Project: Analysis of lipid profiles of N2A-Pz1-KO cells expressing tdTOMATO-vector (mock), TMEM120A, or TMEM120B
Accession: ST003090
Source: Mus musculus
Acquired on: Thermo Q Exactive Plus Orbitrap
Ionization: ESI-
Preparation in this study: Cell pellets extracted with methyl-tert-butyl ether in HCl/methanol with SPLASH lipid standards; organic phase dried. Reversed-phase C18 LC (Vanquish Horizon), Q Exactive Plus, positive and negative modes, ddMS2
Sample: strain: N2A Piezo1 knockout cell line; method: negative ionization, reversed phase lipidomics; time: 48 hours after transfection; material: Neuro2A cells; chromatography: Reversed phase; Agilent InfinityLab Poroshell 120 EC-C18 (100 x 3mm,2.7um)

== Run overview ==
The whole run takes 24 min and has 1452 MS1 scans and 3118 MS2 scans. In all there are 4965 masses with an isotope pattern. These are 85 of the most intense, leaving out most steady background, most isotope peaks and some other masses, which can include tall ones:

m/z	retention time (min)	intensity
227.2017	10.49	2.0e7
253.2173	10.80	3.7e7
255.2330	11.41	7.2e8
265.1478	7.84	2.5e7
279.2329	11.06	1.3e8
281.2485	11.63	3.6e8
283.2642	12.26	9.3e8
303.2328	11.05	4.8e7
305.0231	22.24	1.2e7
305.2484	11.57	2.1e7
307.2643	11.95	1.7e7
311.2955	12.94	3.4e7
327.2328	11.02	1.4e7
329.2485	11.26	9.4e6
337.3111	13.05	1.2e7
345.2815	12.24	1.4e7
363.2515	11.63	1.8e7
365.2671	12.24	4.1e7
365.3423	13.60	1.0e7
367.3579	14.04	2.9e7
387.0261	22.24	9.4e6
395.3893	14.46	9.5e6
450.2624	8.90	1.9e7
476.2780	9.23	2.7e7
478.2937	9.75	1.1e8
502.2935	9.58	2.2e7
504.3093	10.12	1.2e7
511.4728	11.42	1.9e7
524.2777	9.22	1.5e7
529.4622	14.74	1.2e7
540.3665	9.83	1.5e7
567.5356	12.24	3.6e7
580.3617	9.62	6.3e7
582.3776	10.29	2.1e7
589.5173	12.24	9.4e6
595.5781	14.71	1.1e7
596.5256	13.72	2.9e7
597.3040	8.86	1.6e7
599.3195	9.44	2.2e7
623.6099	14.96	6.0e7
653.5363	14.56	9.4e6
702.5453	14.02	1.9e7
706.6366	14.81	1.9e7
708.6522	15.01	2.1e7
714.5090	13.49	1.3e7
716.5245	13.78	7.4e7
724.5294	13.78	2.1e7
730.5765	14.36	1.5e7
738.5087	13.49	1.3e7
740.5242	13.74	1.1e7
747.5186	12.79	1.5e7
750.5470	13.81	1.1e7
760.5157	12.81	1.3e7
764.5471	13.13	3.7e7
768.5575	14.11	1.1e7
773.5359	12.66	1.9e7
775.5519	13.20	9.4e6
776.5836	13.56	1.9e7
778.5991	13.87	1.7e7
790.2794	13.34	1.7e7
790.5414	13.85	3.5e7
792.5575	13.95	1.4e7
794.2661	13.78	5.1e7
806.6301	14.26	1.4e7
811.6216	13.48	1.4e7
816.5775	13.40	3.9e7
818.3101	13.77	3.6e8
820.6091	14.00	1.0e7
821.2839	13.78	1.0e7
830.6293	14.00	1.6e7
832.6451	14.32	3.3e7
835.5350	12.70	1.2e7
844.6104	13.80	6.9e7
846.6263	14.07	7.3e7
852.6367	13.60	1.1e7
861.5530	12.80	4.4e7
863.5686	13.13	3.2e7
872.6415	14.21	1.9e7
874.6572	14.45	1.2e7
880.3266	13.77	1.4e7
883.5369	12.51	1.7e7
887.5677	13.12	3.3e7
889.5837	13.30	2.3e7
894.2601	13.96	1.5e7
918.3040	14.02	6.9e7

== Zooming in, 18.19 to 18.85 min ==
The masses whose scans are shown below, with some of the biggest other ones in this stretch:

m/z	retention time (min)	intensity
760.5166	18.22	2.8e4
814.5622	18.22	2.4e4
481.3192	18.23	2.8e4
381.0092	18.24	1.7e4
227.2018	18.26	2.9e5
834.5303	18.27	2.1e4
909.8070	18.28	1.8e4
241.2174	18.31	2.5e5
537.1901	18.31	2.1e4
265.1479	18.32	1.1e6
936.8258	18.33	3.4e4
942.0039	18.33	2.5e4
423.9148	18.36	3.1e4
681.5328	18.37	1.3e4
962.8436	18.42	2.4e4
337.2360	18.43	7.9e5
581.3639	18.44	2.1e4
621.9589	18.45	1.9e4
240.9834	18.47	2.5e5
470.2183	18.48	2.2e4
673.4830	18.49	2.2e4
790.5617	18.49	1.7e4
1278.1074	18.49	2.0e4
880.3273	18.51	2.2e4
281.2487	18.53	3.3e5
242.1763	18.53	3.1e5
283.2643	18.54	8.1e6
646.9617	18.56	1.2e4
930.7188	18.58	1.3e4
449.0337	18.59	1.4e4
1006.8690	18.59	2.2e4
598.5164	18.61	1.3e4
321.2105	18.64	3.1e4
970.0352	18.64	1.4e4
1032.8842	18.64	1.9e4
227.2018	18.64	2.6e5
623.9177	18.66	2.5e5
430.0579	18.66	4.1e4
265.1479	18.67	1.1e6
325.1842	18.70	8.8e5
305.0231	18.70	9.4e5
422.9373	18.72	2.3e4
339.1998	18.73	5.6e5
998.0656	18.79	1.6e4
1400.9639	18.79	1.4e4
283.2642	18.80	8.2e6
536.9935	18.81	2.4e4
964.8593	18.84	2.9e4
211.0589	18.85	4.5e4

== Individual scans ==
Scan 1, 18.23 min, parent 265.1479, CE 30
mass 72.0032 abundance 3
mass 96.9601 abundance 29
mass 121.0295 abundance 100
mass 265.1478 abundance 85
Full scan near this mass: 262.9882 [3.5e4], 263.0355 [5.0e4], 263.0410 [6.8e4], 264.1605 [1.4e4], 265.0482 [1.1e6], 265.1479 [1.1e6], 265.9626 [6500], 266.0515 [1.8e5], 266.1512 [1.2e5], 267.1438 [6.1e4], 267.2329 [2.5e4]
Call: The ion is C12H25O4S-. This scan alone may not settle the call. The spectrum may be mixed.

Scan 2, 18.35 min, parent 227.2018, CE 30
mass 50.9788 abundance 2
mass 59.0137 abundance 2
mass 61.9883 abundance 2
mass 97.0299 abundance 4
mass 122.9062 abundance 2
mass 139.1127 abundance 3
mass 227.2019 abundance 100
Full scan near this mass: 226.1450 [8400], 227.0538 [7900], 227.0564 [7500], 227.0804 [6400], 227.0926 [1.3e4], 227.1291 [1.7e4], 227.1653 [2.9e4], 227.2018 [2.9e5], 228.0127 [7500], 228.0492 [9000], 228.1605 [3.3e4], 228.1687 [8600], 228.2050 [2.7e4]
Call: The ion is C14H27O2-.

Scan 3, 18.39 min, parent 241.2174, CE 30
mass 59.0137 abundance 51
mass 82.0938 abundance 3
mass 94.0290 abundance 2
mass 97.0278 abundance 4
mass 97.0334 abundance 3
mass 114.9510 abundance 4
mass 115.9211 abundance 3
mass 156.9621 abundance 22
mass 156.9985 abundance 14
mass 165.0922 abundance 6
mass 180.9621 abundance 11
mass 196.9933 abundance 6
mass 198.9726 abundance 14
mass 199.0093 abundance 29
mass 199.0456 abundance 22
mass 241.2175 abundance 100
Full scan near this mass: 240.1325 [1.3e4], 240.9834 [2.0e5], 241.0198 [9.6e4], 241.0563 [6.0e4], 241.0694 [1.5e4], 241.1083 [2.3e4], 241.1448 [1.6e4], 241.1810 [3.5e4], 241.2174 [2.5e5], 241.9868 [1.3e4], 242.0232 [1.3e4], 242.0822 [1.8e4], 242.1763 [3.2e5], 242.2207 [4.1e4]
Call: Likely formula C15H30O2 ([M-H]-, ion C15H29O2-). The spectrum may be mixed.

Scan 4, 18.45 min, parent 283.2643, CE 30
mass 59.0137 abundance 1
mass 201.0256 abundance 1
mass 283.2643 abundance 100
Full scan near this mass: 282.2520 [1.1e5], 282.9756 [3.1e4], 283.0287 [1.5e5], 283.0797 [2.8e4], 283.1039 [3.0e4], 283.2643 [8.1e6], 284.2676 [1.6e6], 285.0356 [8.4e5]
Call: The ion is C18H35O2-.

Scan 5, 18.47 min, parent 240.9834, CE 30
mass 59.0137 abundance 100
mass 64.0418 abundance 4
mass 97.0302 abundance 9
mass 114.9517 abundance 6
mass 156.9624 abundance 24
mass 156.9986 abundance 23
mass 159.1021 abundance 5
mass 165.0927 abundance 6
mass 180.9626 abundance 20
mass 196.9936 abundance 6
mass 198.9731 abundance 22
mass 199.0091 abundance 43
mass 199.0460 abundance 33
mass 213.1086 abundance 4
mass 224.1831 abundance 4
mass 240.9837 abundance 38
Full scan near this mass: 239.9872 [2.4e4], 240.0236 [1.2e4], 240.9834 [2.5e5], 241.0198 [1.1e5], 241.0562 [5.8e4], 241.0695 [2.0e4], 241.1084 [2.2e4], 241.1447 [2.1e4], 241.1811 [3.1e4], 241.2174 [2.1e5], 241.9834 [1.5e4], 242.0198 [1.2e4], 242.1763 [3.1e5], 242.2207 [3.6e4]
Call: Unknown. The spectrum may be mixed.

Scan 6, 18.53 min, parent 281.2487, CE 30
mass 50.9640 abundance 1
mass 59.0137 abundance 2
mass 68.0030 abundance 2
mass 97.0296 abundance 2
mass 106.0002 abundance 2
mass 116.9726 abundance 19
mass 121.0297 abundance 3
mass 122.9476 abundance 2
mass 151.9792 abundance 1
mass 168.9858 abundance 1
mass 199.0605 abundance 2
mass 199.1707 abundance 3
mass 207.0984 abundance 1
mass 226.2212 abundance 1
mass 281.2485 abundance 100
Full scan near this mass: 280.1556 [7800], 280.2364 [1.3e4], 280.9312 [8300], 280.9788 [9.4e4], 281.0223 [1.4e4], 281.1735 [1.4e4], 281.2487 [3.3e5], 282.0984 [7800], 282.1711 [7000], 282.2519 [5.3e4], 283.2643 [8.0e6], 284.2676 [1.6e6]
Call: Ion formula probably C18H33O2-.

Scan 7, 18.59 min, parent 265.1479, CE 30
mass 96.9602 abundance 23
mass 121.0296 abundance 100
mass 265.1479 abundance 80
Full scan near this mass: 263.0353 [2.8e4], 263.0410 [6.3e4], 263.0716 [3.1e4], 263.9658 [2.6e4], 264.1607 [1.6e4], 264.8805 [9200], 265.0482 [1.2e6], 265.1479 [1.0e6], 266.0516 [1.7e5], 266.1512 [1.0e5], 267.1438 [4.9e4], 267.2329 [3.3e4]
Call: Ion formula probably C12H25O4S-. The spectrum may be mixed.

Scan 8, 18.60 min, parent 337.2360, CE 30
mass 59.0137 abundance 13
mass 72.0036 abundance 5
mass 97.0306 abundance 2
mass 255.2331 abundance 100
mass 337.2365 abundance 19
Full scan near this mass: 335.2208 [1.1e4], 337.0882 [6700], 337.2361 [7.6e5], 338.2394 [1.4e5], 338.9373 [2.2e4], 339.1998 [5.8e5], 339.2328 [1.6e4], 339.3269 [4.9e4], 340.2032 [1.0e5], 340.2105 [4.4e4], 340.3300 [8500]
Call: Ion formula probably C18H34NaO4-. Another ion of the same compound would help confirm this. (p = 0.73)

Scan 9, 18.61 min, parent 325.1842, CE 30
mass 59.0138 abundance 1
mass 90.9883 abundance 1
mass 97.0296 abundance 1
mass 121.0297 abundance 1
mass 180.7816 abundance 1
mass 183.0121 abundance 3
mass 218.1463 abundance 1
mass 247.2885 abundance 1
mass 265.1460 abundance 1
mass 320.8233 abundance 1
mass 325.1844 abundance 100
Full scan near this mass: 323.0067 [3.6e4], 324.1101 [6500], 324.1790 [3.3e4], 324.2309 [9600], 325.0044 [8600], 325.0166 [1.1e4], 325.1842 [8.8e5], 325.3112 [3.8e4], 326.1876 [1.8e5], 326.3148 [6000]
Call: Fragment formulas: 183.0121 C8H7O3S-, 121.0297 C7H5O2-, 97.0296 C5H5O2-. Likely formula C18H30O3S ([M-H]-, ion C18H29O3S-). (p = 0.94) Likely class: Benzene and substituted derivatives.

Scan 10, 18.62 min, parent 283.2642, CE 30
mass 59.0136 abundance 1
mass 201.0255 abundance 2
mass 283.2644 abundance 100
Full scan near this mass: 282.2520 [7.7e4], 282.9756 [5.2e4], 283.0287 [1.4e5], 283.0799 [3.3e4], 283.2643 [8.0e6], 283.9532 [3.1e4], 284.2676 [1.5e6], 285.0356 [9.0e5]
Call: The ion is C18H35O2-.

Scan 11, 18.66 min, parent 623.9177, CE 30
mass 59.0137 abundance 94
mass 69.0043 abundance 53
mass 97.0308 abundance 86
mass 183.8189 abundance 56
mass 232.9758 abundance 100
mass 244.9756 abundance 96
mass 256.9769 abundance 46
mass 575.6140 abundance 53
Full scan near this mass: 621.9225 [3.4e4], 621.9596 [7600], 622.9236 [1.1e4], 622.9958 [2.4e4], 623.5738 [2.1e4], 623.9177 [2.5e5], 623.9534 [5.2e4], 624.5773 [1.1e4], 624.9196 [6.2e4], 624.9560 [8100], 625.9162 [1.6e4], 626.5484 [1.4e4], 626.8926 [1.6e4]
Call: Likely inorganic or metal-containing ion. (p = 0.65)

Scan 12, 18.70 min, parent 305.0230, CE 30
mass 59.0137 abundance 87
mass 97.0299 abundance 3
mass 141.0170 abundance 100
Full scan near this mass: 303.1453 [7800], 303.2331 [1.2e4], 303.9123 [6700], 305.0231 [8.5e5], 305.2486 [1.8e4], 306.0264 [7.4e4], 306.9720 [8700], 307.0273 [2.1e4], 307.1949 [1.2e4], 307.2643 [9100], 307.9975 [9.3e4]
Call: Probably not a sample metabolite as such: salt cluster ion, C8H12O8Na3-. (p = 0.96)

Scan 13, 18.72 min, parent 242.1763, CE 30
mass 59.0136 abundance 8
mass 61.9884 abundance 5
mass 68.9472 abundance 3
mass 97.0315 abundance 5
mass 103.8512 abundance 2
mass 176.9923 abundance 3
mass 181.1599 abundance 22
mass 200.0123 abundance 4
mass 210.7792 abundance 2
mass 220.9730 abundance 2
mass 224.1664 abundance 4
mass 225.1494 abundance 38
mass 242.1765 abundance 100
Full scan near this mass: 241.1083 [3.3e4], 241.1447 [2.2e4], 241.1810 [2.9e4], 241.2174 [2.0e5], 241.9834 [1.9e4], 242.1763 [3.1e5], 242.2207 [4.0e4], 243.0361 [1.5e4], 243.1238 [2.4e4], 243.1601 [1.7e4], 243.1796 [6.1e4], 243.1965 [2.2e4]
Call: The ion is C13H24NO3-. (p = 1.00) Likely class: Fatty Acyls.

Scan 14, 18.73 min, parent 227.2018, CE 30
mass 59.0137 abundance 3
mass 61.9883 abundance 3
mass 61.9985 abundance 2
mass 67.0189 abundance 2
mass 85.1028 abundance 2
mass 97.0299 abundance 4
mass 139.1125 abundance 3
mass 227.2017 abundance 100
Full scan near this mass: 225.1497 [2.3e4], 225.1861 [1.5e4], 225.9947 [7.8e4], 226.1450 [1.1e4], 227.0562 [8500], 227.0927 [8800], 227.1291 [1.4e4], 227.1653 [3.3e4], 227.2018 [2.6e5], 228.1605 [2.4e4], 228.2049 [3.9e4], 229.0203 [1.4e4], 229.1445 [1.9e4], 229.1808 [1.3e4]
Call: Assigned product ions: 139.1125 C9H15O-, 85.1028 C6H13-, 59.0137 C2H3O2-. The ion is C14H27O2-. (p = 0.99)

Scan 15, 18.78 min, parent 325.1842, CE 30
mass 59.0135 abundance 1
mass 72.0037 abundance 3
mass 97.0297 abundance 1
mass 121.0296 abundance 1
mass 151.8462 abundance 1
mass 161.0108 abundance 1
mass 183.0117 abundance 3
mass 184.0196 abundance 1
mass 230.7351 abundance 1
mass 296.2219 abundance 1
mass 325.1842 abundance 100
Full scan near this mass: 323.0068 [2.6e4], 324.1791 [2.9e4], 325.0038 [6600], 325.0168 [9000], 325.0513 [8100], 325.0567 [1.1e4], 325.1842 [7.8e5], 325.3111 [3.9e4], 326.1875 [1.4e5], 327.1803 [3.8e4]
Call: Likely formula C18H30O3S ([M-H]-, ion C18H29O3S-). (p = 0.91) Likely class: Benzene and substituted derivatives.

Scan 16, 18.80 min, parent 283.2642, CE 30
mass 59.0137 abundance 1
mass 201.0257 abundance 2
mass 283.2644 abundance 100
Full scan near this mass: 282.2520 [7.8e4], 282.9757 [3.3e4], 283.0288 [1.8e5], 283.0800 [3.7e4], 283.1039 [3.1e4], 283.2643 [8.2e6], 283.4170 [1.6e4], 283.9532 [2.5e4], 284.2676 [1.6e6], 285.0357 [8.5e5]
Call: The ion is C18H35O2-.

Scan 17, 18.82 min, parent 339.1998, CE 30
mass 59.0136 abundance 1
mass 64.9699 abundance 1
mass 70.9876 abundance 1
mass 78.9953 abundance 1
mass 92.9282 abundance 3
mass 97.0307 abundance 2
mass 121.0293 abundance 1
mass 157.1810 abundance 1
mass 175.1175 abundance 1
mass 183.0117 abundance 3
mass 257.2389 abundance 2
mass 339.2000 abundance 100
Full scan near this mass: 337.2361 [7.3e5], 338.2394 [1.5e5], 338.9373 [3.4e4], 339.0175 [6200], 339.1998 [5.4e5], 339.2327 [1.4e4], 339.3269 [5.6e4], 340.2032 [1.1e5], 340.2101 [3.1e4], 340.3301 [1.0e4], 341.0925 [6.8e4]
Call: Ion formula probably C19H31O3S-. (p = 0.58).
Chance of each structure for C19H32O3S [M-H]-:
4-tridecylbenzenesulfonic acid, CCCCCCCCCCCCCc1ccc(S(=O)(=O)O)cc1: 0.07
4-tridecan-3-ylbenzenesulfonic acid, CCCCCCCCCCC(CC)c1ccc(S(=O)(=O)O)cc1: 0.05
other: 0.88

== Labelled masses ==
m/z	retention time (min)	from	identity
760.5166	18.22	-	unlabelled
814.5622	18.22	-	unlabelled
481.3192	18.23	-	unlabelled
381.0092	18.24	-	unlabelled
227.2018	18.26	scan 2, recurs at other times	probably C14H27O2- (perhaps background, or a peak's tail)
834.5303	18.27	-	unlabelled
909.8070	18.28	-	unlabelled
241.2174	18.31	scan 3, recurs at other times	probably C15H30O2 [M-H]- (the spectrum may be mixed) (perhaps background, or a peak's tail)
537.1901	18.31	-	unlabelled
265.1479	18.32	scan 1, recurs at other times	probably C12H25O4S- (the spectrum may be mixed) (perhaps background, or a peak's tail)
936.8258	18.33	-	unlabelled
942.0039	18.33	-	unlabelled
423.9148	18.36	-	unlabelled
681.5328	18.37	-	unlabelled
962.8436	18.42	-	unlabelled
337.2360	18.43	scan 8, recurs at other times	tentatively C18H34NaO4- (perhaps background, or a peak's tail)
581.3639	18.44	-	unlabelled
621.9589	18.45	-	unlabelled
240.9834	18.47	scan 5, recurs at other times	unlabelled (perhaps background, or a peak's tail)
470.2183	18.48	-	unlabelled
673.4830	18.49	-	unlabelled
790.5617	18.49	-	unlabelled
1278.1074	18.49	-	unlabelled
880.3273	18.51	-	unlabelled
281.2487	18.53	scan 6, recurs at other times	tentatively C18H33O2- (perhaps background, or a peak's tail)
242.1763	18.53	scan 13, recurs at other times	C13H24NO3- (perhaps background, or a peak's tail)
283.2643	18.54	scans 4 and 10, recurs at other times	probably C18H35O2- (perhaps background, or a peak's tail)
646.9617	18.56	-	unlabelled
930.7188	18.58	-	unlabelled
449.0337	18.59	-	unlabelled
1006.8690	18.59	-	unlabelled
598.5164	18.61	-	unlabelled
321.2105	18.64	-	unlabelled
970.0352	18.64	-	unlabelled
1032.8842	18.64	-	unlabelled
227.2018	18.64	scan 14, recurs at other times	C14H27O2- (perhaps background, or a peak's tail)
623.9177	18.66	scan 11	probably an inorganic or metal-containing ion
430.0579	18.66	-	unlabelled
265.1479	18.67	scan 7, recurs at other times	tentatively C12H25O4S- (the spectrum may be mixed) (perhaps background, or a peak's tail)
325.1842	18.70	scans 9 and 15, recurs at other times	probably C18H30O3S [M-H]- (perhaps background, or a peak's tail)
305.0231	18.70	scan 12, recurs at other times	probably a salt cluster ion (perhaps background, or a peak's tail)
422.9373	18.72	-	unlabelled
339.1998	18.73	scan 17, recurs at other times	tentatively C19H31O3S- (perhaps background, or a peak's tail)
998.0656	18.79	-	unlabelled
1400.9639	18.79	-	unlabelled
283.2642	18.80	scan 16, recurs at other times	probably C18H35O2- (perhaps background, or a peak's tail)
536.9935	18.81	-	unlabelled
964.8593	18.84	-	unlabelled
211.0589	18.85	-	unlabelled